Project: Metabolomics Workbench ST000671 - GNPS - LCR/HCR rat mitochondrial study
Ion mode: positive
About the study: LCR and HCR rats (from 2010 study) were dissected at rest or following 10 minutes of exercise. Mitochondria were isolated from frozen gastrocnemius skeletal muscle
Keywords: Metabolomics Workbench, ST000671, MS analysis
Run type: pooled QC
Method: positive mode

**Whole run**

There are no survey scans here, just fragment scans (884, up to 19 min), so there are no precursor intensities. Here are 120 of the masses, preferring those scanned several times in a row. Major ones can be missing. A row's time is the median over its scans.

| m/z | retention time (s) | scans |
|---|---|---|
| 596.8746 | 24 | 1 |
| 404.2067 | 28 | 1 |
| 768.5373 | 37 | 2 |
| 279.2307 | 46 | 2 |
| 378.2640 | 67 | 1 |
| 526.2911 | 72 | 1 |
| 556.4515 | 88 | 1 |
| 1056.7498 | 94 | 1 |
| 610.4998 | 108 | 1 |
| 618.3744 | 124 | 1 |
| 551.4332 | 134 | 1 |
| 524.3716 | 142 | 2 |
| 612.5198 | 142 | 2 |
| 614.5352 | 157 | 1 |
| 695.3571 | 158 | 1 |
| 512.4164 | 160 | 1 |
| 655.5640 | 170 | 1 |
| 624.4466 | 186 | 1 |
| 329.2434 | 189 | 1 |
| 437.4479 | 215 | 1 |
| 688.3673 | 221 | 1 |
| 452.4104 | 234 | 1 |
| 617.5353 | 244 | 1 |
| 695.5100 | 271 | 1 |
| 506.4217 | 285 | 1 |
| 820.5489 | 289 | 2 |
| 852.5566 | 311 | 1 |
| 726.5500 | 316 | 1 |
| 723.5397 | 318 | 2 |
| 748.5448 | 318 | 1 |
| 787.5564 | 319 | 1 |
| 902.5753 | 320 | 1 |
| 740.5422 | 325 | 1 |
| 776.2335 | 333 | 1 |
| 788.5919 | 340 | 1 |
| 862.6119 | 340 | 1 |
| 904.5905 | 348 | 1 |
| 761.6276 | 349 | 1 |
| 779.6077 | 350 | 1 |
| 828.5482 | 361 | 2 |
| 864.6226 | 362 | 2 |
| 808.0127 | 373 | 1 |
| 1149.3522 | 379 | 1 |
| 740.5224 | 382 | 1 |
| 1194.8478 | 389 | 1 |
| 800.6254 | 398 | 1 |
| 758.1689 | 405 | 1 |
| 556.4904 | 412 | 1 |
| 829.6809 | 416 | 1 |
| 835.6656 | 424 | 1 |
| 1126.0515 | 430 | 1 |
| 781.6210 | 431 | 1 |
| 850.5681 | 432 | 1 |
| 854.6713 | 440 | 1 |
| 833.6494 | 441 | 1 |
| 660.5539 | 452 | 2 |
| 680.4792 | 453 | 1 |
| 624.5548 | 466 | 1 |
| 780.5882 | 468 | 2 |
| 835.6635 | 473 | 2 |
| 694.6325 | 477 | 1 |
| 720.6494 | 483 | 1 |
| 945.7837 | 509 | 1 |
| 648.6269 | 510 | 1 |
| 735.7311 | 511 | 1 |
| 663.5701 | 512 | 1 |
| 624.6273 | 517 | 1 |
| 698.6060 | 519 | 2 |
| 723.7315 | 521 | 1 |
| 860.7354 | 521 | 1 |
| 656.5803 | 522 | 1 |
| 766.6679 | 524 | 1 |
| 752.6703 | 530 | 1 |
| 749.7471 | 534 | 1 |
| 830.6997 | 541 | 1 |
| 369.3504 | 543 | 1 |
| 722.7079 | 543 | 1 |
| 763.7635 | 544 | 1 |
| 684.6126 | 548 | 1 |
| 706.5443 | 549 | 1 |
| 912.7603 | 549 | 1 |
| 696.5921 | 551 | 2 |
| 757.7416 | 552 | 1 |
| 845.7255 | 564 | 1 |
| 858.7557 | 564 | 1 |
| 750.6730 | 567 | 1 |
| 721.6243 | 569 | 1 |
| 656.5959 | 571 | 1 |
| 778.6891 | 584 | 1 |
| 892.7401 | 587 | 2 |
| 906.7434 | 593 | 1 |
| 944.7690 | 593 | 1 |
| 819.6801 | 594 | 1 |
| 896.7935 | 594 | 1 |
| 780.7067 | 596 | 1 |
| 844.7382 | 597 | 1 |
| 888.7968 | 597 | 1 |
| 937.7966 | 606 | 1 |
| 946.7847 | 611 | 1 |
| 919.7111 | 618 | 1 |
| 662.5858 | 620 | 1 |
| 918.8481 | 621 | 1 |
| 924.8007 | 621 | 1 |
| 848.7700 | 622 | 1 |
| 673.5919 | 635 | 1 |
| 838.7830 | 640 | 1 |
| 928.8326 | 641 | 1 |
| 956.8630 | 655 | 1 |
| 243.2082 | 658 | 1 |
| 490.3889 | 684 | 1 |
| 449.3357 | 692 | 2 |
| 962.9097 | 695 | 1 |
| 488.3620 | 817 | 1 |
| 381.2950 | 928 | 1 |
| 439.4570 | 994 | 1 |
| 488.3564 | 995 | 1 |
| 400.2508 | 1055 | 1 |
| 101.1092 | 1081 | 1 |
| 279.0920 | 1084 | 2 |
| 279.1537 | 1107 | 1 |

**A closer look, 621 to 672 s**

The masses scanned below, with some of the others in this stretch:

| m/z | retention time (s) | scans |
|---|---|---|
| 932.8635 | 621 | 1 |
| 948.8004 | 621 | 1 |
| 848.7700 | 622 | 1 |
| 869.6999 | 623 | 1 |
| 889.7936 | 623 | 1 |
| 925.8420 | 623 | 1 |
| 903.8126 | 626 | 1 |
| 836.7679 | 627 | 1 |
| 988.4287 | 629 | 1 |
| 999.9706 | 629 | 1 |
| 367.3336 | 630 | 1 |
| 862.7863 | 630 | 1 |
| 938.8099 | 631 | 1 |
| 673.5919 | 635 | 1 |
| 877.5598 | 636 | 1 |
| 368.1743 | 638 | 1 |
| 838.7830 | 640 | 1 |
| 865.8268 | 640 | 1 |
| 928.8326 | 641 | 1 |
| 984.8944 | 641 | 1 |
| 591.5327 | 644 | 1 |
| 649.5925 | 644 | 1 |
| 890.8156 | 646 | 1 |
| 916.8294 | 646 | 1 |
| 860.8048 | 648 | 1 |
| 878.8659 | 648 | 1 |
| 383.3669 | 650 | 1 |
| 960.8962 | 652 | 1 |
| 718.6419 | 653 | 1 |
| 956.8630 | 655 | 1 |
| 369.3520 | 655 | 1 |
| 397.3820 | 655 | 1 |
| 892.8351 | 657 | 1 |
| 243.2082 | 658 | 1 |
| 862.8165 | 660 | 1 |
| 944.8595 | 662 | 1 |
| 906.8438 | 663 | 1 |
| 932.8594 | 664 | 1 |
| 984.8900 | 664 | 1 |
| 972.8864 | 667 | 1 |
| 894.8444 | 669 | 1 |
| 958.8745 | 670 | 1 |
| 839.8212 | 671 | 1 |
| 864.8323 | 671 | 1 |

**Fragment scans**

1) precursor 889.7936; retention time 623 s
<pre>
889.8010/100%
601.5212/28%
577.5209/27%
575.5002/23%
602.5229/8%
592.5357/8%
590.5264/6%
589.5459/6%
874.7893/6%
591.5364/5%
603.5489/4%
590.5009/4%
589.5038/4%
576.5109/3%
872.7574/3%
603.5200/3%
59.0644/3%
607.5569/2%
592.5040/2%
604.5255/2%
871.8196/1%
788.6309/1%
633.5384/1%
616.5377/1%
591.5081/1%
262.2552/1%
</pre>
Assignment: Ion formula probably C55H105N2O6+. This ion alone may not settle the call. (p = 0.64).
Peak assignments:
  575.5002: C32H67N2O6+
  590.5009: C36H66N2O4+•
  592.5357: C37H70NO4+
  601.5212: C39H69O4+
  603.5489: C38H71N2O3+
  889.8010: C55H105N2O6+ (precursor)

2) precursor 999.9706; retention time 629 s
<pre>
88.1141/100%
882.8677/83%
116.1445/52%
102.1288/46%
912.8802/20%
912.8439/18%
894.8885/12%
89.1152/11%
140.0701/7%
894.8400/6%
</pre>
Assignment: Fragments with one fitting formula: 116.1445 C7H18N+, 102.1288 C6H16N+.

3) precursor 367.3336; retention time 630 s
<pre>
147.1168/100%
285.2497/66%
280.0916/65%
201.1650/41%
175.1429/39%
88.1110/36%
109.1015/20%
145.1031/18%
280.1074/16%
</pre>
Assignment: Fragments with one fitting formula: 147.1168 C11H15+, 109.1015 C8H13+.

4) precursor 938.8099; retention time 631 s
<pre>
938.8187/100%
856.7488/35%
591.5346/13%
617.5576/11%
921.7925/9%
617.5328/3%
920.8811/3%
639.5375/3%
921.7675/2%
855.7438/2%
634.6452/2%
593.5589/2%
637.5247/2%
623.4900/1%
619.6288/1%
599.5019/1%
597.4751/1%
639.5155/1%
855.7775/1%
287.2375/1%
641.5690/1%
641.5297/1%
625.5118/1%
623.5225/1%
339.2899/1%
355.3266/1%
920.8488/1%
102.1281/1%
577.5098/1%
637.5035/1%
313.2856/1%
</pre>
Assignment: Ion formula C60H108NO6+; adduct and structure open.

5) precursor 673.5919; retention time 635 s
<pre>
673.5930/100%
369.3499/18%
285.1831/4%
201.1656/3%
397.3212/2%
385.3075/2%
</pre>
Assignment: Ion formula C47H77O2+; adduct and structure open. A better scan would help confirm this.

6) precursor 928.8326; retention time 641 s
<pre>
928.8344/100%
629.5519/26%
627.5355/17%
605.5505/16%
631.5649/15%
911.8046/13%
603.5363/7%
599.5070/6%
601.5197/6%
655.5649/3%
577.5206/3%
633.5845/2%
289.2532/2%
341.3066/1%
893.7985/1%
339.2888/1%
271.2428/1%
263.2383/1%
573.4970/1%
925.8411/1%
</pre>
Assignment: triacylglycerol; TG 56:4; C59H106O6; [M+NH4]+.
Peak assignments:
  289.2532: C20H33O+
  341.3066: C21H41O3+
  577.5206: C37H69O4+
  599.5070: C39H67O4+
  601.5197: C39H69O4+
  603.5363: C39H71O4+
  605.5505: C39H73O4+
  627.5355: C41H71O4+
  629.5519: C41H73O4+
  631.5649: C41H75O4+
  633.5845: C41H77O4+
  655.5649: C43H75O4+
  911.8046: C59H107O6+ loss of NH3
  928.8344: C59H110NO6+ (precursor)

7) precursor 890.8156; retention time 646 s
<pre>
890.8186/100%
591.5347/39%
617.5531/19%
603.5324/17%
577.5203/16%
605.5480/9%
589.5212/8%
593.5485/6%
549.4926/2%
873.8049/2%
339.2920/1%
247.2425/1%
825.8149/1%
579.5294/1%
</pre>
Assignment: [M+NH4]+ of TG 53:2, C56H104O6 (rule-based lipid annotation).
Peak assignments:
  549.4926: C35H65O4+
  577.5203: C37H69O4+
  589.5212: C38H69O4+
  591.5347: C38H71O4+
  617.5531: C40H73O4+
  890.8186: C56H108NO6+ (precursor)

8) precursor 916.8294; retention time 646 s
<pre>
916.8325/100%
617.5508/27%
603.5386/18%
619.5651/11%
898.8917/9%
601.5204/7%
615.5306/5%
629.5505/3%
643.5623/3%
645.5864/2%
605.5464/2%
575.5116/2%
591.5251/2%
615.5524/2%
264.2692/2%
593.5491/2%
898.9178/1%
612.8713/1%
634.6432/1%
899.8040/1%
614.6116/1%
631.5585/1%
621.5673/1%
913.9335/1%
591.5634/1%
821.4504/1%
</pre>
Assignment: Level 3: TG 55:3 | C58H106O6 | [M+NH4]+. Sum composition; the individual chains are not resolved.
Peak assignments:
  264.2692: C18H34N+
  593.5491: C38H73O4+
  601.5204: C39H69O4+
  603.5386: C39H71O4+
  614.6116: C38H80NO4+
  617.5508: C40H73O4+
  619.5651: C40H75O4+
  629.5505: C41H73O4+
  645.5864: C42H77O4+
  916.8325: C58H110NO6+ (precursor)

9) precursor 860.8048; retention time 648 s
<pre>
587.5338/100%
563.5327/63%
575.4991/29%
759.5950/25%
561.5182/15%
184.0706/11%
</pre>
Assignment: Ion formula probably C55H106NO5+. This ion alone may not settle the call.

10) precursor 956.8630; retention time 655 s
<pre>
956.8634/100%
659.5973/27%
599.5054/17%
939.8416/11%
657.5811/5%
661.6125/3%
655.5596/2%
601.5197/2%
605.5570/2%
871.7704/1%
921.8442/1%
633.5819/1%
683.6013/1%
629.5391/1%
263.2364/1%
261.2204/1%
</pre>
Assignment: [M+NH4]+ of TG 58:4, C61H110O6 (rule-based lipid annotation).
Peak assignments:
  599.5054: C39H67O4+
  601.5197: C39H69O4+
  633.5819: C41H77O4+
  657.5811: C43H77O4+
  659.5973: C43H79O4+
  661.6125: C43H81O4+
  939.8416: C61H111O6+ loss of NH3
  956.8634: C61H114NO6+ (precursor)

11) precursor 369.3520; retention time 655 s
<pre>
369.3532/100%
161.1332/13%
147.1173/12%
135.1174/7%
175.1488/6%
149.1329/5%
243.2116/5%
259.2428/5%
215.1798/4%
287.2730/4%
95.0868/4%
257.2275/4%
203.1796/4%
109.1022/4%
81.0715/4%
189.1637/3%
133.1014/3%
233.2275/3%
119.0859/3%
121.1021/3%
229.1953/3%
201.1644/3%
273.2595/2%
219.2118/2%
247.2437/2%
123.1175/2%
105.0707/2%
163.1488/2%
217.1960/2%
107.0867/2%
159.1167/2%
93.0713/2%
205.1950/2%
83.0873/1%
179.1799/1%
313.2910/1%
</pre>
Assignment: Ion formula C27H45+; adduct and structure open. (p = 1.00).
Peak assignments:
  95.0868: C7H11+
  105.0707: C8H9+
  107.0867: C8H11+
  109.1022: C8H13+
  119.0859: C9H11+
  121.1021: C9H13+
  123.1175: C9H15+
  133.1014: C10H13+
  135.1174: C10H15+
  147.1173: C11H15+
  149.1329: C11H17+
  159.1167: C12H15+
  161.1332: C12H17+
  163.1488: C12H19+
  175.1488: C13H19+ loss of C14H26
  179.1799: C13H23+ loss of C14H22
  189.1637: C14H21+ loss of C13H24
  201.1644: C15H21+ loss of C12H24
  203.1796: C15H23+ loss of C12H22
  205.1950: C15H25+ loss of C12H20
  215.1798: C16H23+ loss of C11H22
  217.1960: C16H25+ loss of C11H20
  219.2118: C16H27+ loss of C11H18
  229.1953: C17H25+ loss of C10H20
  233.2275: C17H29+ loss of C10H16
  243.2116: C18H27+ loss of C9H18
  247.2437: C18H31+ loss of C9H14
  257.2275: C19H29+ loss of C8H16
  259.2428: C19H31+ loss of C8H14
  273.2595: C20H33+ loss of C7H12
  287.2730: C21H35+ loss of C6H10
  313.2910: C23H37+ loss of C4H8
  369.3532: C27H45+ (precursor)

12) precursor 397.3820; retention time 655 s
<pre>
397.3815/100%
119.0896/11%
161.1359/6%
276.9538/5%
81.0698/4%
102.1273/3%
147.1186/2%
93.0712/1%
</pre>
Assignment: Fragments with one fitting formula: 102.1273 C6H16N+, 93.0712 C7H9+, 81.0698 C6H9+.

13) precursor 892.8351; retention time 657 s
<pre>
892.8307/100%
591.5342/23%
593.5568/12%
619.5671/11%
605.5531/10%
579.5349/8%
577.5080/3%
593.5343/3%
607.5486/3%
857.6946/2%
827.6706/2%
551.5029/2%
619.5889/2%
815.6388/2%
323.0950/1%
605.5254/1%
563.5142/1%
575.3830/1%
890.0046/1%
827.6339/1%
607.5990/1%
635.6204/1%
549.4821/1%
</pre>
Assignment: Lipid: TG 53:1 (C56H106O6, [M+NH4]+).
Peak assignments:
  551.5029: C35H67O4+
  577.5080: C36H67NO4+•
  579.5349: C37H71O4+
  591.5342: C38H71O4+
  605.5531: C39H73O4+
  619.5671: C40H75O4+
  892.8307: C56H110NO6+ (precursor)

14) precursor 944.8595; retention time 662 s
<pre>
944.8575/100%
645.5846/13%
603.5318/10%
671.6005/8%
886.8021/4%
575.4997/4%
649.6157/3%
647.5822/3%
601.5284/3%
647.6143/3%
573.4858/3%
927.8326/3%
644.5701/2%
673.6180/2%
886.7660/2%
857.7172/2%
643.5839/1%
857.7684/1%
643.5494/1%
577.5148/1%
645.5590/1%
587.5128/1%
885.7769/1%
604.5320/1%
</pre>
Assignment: Precursor ion composition C60H114NO6+; no structure assigned.
Peak assignments:
  604.5320: C38H70NO4+
  645.5846: C42H77O4+
  649.6157: C42H81O4+
  671.6005: C44H79O4+
  673.6180: C44H81O4+
  886.8021: C57H106O6+•
  944.8575: C60H114NO6+ (precursor)

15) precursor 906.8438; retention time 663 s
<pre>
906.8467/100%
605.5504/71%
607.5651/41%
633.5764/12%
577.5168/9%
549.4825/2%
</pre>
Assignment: Level 3: TG 54:1 | C57H108O6 | [M+NH4]+.
Peak assignments:
  605.5504: C39H73O4+
  607.5651: C39H75O4+
  906.8467: C57H112NO6+ (precursor)

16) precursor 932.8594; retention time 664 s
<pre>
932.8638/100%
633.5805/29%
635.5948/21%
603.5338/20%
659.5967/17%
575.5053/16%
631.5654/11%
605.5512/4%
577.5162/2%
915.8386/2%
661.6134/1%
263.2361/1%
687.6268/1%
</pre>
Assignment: Level 3: TG 56:2 | C59H110O6 | [M+NH4]+.
Peak assignments:
  575.5053: C37H67O4+
  603.5338: C39H71O4+
  605.5512: C39H73O4+
  631.5654: C41H75O4+
  633.5805: C41H77O4+
  659.5967: C43H79O4+
  661.6134: C43H81O4+
  915.8386: C59H111O6+ loss of NH3
  932.8638: C59H114NO6+ (precursor)

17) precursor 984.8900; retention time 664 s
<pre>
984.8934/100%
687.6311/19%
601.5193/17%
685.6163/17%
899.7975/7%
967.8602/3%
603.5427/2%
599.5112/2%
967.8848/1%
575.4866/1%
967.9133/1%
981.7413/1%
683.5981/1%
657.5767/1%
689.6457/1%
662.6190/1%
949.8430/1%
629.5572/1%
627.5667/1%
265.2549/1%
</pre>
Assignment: Ion formula C63H118NO6+; adduct and structure open. (p = 0.99). Likely class: Glycerolipids.
Peak assignments:
  601.5193: C39H69O4+
  683.5981: C45H79O4+
  685.6163: C45H81O4+
  687.6311: C45H83O4+
  689.6457: C45H85O4+
  899.7975: C57H105NO6+•
  984.8934: C63H118NO6+ (precursor)

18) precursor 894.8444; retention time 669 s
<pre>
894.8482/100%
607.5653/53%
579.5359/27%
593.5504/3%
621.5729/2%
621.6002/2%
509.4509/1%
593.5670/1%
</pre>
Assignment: Lipid: TG 53:0 (C56H108O6, [M+NH4]+). Sum composition; the individual chains are not resolved.
Peak assignments:
  579.5359: C37H71O4+
  593.5504: C38H73O4+
  607.5653: C39H75O4+
  894.8482: C56H112NO6+ (precursor)

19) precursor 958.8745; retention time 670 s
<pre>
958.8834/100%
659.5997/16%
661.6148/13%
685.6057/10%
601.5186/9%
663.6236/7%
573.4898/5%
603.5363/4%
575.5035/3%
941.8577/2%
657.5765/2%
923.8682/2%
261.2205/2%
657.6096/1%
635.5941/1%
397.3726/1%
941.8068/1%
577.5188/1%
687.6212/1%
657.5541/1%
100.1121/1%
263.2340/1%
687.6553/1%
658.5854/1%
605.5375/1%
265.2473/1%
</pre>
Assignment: Ion formula C61H116NO6+; adduct and structure open. (p = 1.00).
Peak assignments:
  573.4898: C37H65O4+
  575.5035: C37H67O4+
  577.5188: C37H69O4+
  601.5186: C39H69O4+
  603.5363: C39H71O4+
  659.5997: C43H79O4+
  661.6148: C43H81O4+
  685.6057: C44H79NO4+•
  923.8682: C61H113NO4+•
  941.8577: C61H113O6+ loss of NH3
  958.8834: C61H116NO6+ (precursor)

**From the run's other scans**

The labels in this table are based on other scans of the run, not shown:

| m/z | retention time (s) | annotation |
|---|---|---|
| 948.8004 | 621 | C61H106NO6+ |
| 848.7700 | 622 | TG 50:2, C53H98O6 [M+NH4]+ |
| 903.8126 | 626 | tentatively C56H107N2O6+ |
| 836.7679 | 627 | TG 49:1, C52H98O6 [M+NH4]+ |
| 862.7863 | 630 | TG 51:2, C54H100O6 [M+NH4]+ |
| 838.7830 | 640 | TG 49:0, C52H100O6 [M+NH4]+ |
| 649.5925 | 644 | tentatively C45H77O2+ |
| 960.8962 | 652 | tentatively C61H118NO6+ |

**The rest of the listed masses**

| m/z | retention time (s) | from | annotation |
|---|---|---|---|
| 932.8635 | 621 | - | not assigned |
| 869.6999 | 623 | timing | probably [M+K]+ of the molecule that gives 848.7700 (TG 50:2) |
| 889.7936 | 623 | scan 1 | tentatively C55H105N2O6+ |
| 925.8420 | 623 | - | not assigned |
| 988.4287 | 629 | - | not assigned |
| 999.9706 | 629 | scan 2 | not assigned |
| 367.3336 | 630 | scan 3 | not assigned |
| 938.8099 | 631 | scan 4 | probably C60H108NO6+ |
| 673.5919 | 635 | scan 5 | probably C47H77O2+ |
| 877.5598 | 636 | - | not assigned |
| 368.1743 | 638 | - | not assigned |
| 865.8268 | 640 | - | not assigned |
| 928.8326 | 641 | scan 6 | TG 56:4, C59H106O6 [M+NH4]+ |
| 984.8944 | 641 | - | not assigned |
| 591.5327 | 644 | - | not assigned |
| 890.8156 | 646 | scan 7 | TG 53:2, C56H104O6 [M+NH4]+ |
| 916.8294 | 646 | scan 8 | TG 55:3, C58H106O6 [M+NH4]+ |
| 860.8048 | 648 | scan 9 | tentatively C55H106NO5+ |
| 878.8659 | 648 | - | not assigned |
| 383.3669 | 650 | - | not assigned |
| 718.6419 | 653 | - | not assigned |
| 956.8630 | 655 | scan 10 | TG 58:4, C61H110O6 [M+NH4]+ |
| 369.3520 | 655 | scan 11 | C27H45+ |
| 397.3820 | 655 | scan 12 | not assigned |
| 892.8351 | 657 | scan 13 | TG 53:1, C56H106O6 [M+NH4]+ |
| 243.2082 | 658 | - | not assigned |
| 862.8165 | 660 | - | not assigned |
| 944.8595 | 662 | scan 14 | C60H114NO6+ |
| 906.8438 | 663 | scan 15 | TG 54:1, C57H108O6 [M+NH4]+ |
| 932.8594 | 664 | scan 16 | TG 56:2, C59H110O6 [M+NH4]+ |
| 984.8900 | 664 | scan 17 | C63H118NO6+ |
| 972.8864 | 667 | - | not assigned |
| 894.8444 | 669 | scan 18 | TG 53:0, C56H108O6 [M+NH4]+ |
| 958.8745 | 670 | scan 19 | C61H116NO6+ |
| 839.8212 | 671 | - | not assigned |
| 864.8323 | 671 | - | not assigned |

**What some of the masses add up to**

- At 622 s, 2 masses probably come from one molecule, TG 50:2 (C53H98O6): 848.7700 [M+NH4]+ and 869.6999 [M+K]+.